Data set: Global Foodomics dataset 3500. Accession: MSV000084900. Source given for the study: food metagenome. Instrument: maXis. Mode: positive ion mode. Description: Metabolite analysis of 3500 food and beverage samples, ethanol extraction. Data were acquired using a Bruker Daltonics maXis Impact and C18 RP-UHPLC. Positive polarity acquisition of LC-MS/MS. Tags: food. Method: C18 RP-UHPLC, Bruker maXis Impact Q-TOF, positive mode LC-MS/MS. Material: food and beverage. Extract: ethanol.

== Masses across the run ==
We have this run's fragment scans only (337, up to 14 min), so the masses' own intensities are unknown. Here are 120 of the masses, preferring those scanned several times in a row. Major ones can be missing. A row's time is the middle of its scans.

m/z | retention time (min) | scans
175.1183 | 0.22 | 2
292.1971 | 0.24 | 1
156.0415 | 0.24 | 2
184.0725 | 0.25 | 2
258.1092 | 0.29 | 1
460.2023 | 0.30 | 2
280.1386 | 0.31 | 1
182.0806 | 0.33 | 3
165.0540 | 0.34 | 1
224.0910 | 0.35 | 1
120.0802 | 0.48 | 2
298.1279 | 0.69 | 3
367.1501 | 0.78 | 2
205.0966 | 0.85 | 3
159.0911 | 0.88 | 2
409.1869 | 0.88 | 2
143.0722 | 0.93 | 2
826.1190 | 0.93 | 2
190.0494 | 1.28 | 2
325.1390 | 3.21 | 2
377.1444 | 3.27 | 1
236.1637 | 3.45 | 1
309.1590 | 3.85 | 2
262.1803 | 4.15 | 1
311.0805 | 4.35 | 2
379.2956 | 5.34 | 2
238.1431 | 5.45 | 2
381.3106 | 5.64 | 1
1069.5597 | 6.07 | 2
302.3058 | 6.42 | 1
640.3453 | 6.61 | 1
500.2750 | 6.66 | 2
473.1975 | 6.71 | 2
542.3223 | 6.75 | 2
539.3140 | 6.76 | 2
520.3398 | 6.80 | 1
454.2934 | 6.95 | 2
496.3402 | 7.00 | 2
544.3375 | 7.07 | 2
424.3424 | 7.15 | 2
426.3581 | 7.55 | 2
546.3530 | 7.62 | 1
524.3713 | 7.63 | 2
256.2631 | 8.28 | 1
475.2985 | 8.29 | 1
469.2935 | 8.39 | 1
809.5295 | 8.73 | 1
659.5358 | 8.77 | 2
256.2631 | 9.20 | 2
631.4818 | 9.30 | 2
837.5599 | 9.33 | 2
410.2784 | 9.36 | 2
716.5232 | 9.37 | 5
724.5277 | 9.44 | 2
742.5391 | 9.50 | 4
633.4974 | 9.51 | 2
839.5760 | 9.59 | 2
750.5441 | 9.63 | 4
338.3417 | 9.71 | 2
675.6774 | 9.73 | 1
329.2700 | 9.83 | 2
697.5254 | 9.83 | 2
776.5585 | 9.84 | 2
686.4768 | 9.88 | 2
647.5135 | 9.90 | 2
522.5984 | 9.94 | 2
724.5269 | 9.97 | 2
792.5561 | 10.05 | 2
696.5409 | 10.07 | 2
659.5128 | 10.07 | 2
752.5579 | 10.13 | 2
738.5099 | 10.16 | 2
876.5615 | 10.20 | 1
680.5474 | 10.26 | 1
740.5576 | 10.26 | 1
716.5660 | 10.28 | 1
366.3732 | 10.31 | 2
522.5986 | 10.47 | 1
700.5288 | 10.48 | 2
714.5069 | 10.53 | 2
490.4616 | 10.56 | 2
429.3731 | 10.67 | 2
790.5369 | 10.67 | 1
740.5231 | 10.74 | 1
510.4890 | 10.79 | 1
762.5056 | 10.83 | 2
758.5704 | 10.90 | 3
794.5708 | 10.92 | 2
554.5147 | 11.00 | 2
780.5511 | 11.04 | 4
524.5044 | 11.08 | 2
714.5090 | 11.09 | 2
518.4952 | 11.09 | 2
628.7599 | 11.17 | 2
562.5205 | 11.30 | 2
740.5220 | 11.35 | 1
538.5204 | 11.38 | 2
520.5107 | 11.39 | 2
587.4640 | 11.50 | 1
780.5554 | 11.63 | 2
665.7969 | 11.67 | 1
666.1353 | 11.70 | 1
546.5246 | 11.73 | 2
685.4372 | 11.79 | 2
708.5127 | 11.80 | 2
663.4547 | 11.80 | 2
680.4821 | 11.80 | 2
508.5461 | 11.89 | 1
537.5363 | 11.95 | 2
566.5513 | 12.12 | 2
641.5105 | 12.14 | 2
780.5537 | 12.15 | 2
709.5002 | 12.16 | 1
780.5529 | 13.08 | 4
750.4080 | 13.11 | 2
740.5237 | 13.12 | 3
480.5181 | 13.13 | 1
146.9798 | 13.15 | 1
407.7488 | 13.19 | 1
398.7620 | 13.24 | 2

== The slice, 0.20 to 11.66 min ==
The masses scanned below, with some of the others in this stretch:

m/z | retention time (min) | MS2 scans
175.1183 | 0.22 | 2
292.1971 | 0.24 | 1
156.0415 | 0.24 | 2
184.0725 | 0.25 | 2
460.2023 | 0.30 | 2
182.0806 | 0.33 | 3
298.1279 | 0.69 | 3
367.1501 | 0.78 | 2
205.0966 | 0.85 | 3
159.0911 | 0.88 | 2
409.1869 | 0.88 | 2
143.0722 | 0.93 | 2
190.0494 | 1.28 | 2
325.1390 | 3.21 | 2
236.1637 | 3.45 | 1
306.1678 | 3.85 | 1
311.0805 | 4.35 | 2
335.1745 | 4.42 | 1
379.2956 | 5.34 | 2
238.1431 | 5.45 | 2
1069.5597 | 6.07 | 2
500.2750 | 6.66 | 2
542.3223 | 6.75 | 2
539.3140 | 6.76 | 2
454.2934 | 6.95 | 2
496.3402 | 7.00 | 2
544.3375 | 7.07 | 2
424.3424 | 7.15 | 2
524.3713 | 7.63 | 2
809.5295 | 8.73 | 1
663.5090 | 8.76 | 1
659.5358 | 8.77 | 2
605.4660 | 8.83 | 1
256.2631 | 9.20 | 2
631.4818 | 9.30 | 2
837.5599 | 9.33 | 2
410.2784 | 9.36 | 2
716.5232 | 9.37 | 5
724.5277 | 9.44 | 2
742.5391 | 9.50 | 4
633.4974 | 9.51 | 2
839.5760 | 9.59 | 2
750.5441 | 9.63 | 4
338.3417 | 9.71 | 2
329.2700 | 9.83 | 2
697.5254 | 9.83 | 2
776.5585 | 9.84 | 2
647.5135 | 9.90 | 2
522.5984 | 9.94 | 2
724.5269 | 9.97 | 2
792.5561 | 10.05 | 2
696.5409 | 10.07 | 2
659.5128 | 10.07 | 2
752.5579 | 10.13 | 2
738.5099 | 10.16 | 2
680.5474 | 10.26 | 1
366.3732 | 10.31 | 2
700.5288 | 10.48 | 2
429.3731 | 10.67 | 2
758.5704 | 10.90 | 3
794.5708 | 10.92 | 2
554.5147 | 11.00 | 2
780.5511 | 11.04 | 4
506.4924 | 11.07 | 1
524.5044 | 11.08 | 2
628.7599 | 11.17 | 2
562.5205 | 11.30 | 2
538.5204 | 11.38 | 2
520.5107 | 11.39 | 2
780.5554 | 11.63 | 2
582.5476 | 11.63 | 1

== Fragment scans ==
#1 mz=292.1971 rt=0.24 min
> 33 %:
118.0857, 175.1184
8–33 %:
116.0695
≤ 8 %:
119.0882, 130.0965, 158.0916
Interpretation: Small ions: 130.0965 C5H12N3O+, 118.0857 C5H12NO2+, 116.0695 C5H10NO2+. Ranked ion formulas (unconfirmed): C11H26N5O4+, score 0.20. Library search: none.

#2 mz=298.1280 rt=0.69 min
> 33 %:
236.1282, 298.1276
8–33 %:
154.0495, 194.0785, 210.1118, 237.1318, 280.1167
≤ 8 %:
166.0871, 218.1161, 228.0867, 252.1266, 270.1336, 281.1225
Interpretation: Composition C14H20NO6+; not identified further. Estimated probability 0.97.
Fragment ions:
m/z 154.0495 C7H8NO3+
m/z 210.1118 C11H16NO3+
m/z 218.1161 C13H16NO2+
m/z 228.0867 C10H14NO5+
m/z 236.1282 C13H18NO3+
m/z 270.1336 C13H20NO5+
m/z 280.1167 C14H18NO5+
m/z 298.1276 C14H20NO6+ (precursor)

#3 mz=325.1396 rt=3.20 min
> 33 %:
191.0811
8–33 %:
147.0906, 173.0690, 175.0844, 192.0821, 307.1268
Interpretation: [M+H]+ of C15H20N2O6, probably Quinoxalinedione + 2Methyl +, Cc1cc2[nH]c(=O)c(=O)n(CC(O)C(O)C(O)CO)c2cc1C. Estimated probability 0.79. Class: Diazanaphthalenes.
Fragment ions:
m/z 147.0906 C9H11N2+
m/z 191.0811 C10H11N2O2+ (*n1c(=O)c(=O)[nH]c2cc(C)c(C)cc21)
m/z 307.1268 C15H19N2O5+
Candidates for C15H20N2O6 [M+H]+, with the chance of each:
Quinoxalinedione + 2Methyl +, Cc1cc2[nH]c(=O)c(=O)n(CC(O)C(O)C(O)CO)c2cc1C: 79%
Cc1cc2[nH]c(=O)c(=O)[nH]c2c(CC(O)C(O)C(O)CO)c1C: 5%
not listed: 16%

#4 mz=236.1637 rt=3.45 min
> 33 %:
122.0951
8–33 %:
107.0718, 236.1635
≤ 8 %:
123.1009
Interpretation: Likely formula C14H21NO2 ([M+H]+, ion C14H22NO2+). Estimated probability 0.88.
Fragment ions:
m/z 107.0718 C7H9N+•
m/z 122.0951 C8H12N+
m/z 236.1635 C14H22NO2+ (precursor)

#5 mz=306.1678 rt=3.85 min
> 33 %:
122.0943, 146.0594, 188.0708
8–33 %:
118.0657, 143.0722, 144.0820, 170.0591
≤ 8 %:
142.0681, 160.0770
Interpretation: Best ion formula, uncertain: C15H25NNaO4+. Estimated probability 0.58.
Fragment ions:
m/z 118.0657 C8H8N+
m/z 122.0943 C6H13NNa+
m/z 146.0594 C9H8NO+
Candidates for C15H25NO4 [M+Na]+, with the chance of each:
Amabiline, CC(C)C(O)(C(=O)OCC1=CCN2CCCC12)C(C)O: 32%
not listed: 68%

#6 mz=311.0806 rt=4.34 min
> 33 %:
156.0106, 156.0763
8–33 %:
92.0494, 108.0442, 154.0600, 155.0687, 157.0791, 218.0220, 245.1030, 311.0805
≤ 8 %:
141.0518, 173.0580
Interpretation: [M+H]+ of C12H14N4O4S, probably Sulfadimethoxine, COc1cc(NS(=O)(=O)c2ccc(N)cc2)nc(OC)n1. Estimated probability 0.79. Class: Benzene and substituted derivatives.
Fragment ions:
m/z 92.0494 C6H6N+ (*c1ccc(N)cc1)
m/z 108.0442 C6H6NO+
m/z 154.0600 C6H8N3O2+ (*Nc1cc(OC)nc(OC)n1)
m/z 156.0106 C6H6NO2S+ (*S(=O)(=O)c1ccc(N)cc1)
m/z 156.0763 C6H10N3O2+ (*Nc1cc(OC)nc(OC)n1)
m/z 218.0220 C6H8N3O4S+ (*S(=O)(=O)Nc1cc(OC)nc(OC)n1)
m/z 245.1030 C12H13N4O2+
m/z 311.0805 C12H15N4O4S+ (precursor)
Candidates for C12H14N4O4S [M+H]+, with the chance of each:
Sulfadimethoxine, COc1cc(NS(=O)(=O)c2ccc(N)cc2)nc(OC)n1: 79%
sulphamoprine, COc1cc(OC)nc(NS(=O)(=O)c2ccc(N)cc2)n1: 9%
Sulfadoxine, COc1ncnc(NS(=O)(=O)c2ccc(N)cc2)c1OC: 5%
not listed: 7%

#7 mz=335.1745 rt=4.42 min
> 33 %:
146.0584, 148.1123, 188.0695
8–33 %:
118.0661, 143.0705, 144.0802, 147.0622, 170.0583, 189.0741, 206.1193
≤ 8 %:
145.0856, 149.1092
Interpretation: Small ions: 148.1123 C10H14N+, 144.0802 C10H10N+, 143.0705 C7H11O3+. No formula scored well. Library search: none.

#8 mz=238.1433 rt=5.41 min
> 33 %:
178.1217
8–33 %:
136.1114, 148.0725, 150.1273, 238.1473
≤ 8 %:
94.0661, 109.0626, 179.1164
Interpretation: Likely formula C13H19NO3 ([M+H]+, ion C13H20NO3+). Estimated probability 0.86.
Fragment ions:
m/z 136.1114 C9H14N+
m/z 150.1273 C10H16N+
m/z 178.1217 C11H16NO+

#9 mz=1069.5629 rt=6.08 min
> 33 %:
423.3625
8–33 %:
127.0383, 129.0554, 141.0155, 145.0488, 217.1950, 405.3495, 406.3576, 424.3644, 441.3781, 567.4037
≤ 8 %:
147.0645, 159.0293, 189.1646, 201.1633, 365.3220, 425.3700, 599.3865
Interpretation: [M+H]+ of C54H84O21; probably Soyasaponin bg, CC1=C(O)C(=O)CC(OC2CC(C)(C)CC3C4=CCC5C6(C)CCC(OC7OC(C(=O)O)C(O)C(O)C7OC7OC(CO)C(O)C(O)C7OC7OC(C)C(O)C(O)C7O)C(C)(CO)C6CCC5(C)C4(C)CCC23C)O1 or a near isomer. Estimated probability 0.71.
Fragment ions:
m/z 127.0383 C6H7O3+
m/z 145.0488 C6H9O4+
m/z 147.0645 C6H11O4+
m/z 159.0293 C6H7O5+
m/z 201.1633 C15H21+
m/z 217.1950 C16H25+
m/z 405.3495 C30H45+
m/z 406.3576 C30H46+•
m/z 423.3625 C30H47O+

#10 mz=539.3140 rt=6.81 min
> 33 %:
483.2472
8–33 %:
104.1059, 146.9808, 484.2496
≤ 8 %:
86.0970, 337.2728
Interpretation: Best ion formula, uncertain: C26H46N2NaO8+. The selected precursor is its M+2 isotope peak.

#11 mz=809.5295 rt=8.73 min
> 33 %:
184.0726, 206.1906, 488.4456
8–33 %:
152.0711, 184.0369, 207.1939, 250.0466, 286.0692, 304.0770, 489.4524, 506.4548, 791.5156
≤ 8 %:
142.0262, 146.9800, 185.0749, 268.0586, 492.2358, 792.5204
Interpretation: Neutral losses: H2O to 791.5156. Small ions: 152.0711 C8H10NO2+. No formula scored well. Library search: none.

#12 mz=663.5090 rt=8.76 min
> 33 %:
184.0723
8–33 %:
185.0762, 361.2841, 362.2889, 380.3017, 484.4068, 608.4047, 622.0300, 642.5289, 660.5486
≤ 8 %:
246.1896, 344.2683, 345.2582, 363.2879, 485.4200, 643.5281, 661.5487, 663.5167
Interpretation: Ranked ion formulas (unconfirmed): C35H72N2O7P+, score 0.13. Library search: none.

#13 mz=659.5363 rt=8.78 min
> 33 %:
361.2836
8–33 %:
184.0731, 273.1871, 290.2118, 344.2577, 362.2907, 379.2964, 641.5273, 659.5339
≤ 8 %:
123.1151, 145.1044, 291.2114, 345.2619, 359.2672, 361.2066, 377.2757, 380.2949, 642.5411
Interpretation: Ranked ion formulas (unconfirmed): C37H75N2O5S+, score 0.37. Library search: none.

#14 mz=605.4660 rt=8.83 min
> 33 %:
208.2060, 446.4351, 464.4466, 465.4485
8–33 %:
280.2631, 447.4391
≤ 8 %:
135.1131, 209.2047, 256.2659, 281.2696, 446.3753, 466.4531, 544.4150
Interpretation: A weak lead: PE-Cer 30:1;O2, C32H65N2O6P, [M+H]+. Estimated probability 0.63.
Fragment ions:
m/z 135.1131 C5H15N2O2+
m/z 208.2060 C14H26N+
m/z 280.2631 C18H34NO+
m/z 446.3753 C25H53NO3P+
m/z 446.4351 C30H56NO+
m/z 464.4466 C30H58NO2+

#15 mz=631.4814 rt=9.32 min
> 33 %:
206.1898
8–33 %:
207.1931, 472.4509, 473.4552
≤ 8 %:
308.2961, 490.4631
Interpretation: Probably PE-Cer 32:2;O2, C34H67N2O6P, as [M+H]+. Estimated probability 0.82.
Fragment ions:
m/z 206.1898 C14H24N+
m/z 472.4509 C32H58NO+
m/z 490.4631 C32H60NO2+

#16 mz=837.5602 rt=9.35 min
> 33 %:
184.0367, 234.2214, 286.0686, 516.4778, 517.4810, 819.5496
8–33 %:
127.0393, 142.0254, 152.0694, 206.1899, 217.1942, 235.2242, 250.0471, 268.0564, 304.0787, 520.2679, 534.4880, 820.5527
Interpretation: Neutral losses: H2O to 819.5496. Small ions: 127.0393 C6H7O3+. No formula scored well. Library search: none.

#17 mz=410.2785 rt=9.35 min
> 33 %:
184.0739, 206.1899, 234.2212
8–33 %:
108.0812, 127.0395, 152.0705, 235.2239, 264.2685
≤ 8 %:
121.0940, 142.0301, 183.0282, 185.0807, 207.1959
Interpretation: Small ions: 152.0705 C8H10NO2+, 127.0395 C6H7O3+, 108.0812 C7H10N+. No formula scored well. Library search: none.

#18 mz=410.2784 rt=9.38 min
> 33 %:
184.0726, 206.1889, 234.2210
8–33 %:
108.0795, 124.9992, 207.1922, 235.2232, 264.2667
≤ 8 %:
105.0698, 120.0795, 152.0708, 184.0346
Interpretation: Small ions: 152.0708 C8H10NO2+, 105.0698 C8H9+. No formula scored well. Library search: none.

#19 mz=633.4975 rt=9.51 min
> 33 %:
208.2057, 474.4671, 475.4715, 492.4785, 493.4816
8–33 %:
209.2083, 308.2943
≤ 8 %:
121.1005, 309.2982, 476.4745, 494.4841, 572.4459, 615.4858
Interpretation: Probably PE-Cer 32:1;O2, C34H69N2O6P, as [M+H]+. Estimated probability 0.72.
Fragment ions:
m/z 121.1005 C9H13+
m/z 208.2057 C14H26N+
m/z 308.2943 C20H38NO+
m/z 474.4671 C32H60NO+
m/z 492.4785 C32H62NO2+
m/z 615.4858 C34H68N2O5P+

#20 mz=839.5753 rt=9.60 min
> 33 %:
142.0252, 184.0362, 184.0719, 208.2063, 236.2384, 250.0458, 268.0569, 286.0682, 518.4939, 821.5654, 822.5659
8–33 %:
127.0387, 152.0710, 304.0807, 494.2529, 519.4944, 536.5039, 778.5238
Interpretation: Neutral losses: H2O to 821.5654. Small ions: 152.0710 C8H10NO2+. No formula scored well. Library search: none.

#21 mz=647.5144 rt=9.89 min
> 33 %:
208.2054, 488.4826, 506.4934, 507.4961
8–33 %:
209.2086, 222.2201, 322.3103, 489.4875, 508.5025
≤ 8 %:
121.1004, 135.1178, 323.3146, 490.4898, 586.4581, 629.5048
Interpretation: A weak lead: PE-Cer 33:1;O2, C35H71N2O6P, [M+H]+. Estimated probability 0.65.
Fragment ions:
m/z 121.1004 C9H13+
m/z 208.2054 C14H26N+
m/z 222.2201 C15H28N+
m/z 322.3103 C21H40NO+
m/z 488.4826 C33H62NO+
m/z 506.4934 C33H64NO2+
m/z 586.4581 C33H65NO5P+

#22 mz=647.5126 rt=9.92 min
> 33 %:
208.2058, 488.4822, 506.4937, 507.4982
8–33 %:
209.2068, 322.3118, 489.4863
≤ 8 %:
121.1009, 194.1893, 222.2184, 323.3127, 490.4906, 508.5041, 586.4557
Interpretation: A weak lead: PE-Cer 33:1;O2, C35H71N2O6P, [M+H]+. Estimated probability 0.65.
Fragment ions:
m/z 121.1009 C9H13+
m/z 194.1893 C13H24N+
m/z 208.2058 C14H26N+
m/z 488.4822 C33H62NO+
m/z 506.4937 C33H64NO2+
m/z 586.4557 C33H65NO5P+

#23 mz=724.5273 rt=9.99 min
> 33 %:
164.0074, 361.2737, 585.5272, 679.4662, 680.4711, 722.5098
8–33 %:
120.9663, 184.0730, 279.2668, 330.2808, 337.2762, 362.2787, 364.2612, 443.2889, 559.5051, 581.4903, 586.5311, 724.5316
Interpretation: Composition C41H75NO7P+; not identified further. Estimated probability 0.92. Class: Glycerophospholipids.
Fragment ions:
m/z 184.0730 C5H15NO4P+
m/z 279.2668 C19H35O+
m/z 337.2762 C24H35N+•
m/z 361.2737 C23H37O3+
m/z 443.2889 C24H44O5P+
m/z 559.5051 C37H67O3+
m/z 679.4662 C39H68O7P+
m/z 724.5316 C41H75NO7P+ (precursor)

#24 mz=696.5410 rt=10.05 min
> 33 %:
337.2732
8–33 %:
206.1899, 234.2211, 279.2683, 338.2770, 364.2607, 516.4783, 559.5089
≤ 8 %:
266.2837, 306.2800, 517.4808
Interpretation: Likely formula C40H73NO8 ([M+H]+, ion C40H74NO8+). Estimated probability 0.83.
Fragment ions:
m/z 206.1899 C14H24N+
m/z 234.2211 C16H28N+
m/z 266.2837 C18H36N+
m/z 279.2683 C19H35O+
m/z 306.2800 C20H36NO+
m/z 337.2732 C21H37O3+
m/z 364.2607 C25H34NO+
m/z 516.4783 C34H62NO2+
m/z 559.5089 C37H67O3+

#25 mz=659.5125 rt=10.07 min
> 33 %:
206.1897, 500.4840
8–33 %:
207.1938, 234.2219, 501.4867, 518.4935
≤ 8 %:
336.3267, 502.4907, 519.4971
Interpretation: Probably PE-Cer 34:2;O2, C36H71N2O6P, as [M+H]+. Estimated probability 0.78.
Fragment ions:
m/z 206.1897 C14H24N+
m/z 234.2219 C16H28N+
m/z 336.3267 C22H42NO+
m/z 500.4840 C34H62NO+
m/z 518.4935 C34H64NO2+

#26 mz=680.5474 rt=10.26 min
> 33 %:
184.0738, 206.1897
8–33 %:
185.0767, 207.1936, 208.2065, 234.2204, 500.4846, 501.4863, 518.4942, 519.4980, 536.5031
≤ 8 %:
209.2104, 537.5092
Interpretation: Neutral losses: C6H10O5 to 518.4942, C6H12O6 to 500.4846. No formula scored well. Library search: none.

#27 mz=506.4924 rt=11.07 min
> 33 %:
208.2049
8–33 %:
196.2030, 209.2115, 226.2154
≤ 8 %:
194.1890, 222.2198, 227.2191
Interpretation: Probably Cer 33:1;O2, C33H65NO3, as [M+H-H2O]+. Estimated probability 0.70.
Fragment ions:
m/z 194.1890 C13H24N+
m/z 208.2049 C14H26N+
m/z 222.2198 C15H28N+
m/z 226.2154 C14H28NO+

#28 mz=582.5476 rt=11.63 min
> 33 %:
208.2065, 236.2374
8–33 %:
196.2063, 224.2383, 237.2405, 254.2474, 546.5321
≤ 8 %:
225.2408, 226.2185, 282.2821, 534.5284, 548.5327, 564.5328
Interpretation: Likely formula C36H71NO4 ([M+H]+, ion C36H72NO4+). Estimated probability 0.92.
Fragment ions:
m/z 196.2063 C13H26N+
m/z 208.2065 C14H26N+
m/z 236.2374 C16H30N+
m/z 254.2474 C16H32NO+
m/z 564.5328 C36H70NO3+

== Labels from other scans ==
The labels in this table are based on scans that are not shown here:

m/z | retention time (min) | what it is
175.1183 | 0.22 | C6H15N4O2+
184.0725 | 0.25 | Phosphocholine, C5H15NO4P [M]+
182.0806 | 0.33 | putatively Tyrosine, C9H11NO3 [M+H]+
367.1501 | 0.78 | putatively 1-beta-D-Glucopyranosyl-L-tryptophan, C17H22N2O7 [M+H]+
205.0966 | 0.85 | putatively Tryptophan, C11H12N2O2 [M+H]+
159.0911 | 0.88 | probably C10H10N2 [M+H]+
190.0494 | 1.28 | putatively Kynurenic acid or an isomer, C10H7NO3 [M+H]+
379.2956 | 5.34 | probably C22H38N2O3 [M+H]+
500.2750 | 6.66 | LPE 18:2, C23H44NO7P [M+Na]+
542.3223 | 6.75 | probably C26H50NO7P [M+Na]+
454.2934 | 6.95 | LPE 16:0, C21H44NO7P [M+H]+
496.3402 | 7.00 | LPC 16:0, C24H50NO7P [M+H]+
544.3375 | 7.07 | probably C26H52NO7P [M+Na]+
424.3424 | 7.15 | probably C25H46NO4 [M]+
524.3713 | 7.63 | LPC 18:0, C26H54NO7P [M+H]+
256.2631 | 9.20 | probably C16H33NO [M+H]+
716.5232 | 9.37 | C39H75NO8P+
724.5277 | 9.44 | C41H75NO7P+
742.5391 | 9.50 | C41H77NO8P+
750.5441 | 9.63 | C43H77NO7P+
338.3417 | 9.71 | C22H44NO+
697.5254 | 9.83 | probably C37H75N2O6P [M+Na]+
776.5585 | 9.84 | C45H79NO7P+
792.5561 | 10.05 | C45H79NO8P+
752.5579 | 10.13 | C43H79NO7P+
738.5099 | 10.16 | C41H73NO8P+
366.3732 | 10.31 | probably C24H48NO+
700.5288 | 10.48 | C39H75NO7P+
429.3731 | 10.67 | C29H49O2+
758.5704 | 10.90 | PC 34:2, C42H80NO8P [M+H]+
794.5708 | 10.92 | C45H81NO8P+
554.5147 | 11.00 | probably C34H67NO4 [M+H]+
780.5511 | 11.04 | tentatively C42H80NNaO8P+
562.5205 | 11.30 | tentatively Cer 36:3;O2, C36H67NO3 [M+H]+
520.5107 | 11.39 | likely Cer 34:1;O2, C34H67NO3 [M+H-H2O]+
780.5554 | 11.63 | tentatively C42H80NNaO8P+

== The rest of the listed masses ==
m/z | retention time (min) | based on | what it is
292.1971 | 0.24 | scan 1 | not assigned
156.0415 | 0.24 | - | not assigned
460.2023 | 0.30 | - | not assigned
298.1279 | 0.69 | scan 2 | C14H20NO6+
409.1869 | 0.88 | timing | probably [2M+H]+ of the molecule that gives 205.0966 (putatively Tryptophan)
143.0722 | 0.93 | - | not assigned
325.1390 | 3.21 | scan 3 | likely Quinoxalinedione + 2Methyl +, C15H20N2O6 [M+H]+
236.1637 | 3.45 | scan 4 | probably C14H21NO2 [M+H]+
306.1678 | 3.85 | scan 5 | tentatively C15H25NNaO4+
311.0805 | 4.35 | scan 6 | likely Sulfadimethoxine, C12H14N4O4S [M+H]+, often an added standard
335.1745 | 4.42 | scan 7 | not assigned
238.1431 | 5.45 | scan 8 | probably C13H19NO3 [M+H]+
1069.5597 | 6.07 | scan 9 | likely Soyasaponin bg or an isomer, C54H84O21 [M+H]+
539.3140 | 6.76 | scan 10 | perhaps an isotope peak of C26H46N2NaO8+
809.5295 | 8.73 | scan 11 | not assigned
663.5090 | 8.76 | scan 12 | not assigned
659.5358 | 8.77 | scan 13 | not assigned
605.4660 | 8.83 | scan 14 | tentatively PE-Cer 30:1;O2, C32H65N2O6P [M+H]+
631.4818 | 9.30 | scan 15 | likely PE-Cer 32:2;O2, C34H67N2O6P [M+H]+
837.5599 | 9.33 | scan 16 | not assigned
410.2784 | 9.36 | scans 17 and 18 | not assigned
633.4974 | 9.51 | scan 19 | likely PE-Cer 32:1;O2, C34H69N2O6P [M+H]+
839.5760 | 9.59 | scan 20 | not assigned
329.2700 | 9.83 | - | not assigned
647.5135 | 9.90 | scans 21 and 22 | tentatively PE-Cer 33:1;O2, C35H71N2O6P [M+H]+
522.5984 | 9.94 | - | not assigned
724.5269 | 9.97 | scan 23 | C41H75NO7P+
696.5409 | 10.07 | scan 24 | probably C40H73NO8 [M+H]+
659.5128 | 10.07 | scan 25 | likely PE-Cer 34:2;O2, C36H71N2O6P [M+H]+
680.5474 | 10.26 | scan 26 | not assigned
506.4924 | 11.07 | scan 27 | likely Cer 33:1;O2, C33H65NO3 [M+H-H2O]+
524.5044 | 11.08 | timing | probably [M+H]+ of the molecule that gives 506.4924 (likely Cer 33:1;O2)
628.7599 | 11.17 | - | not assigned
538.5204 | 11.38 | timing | probably [M+H]+ of the molecule that gives 520.5107 (likely Cer 34:1;O2)
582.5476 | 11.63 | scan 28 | probably C36H71NO4 [M+H]+

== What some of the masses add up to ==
- At 0.85 min, 2 masses probably come from one molecule, putatively Tryptophan (C11H12N2O2): 205.0966 [M+H]+ and 409.1869 [2M+H]+.
- At 11.07 min, 2 masses probably come from one molecule, likely Cer 33:1;O2 (C33H65NO3): 506.4924 [M+H-H2O]+ and 524.5044 [M+H]+.
- At 11.39 min, 2 masses probably come from one molecule, likely Cer 34:1;O2 (C34H67NO3): 520.5107 [M+H-H2O]+ and 538.5204 [M+H]+.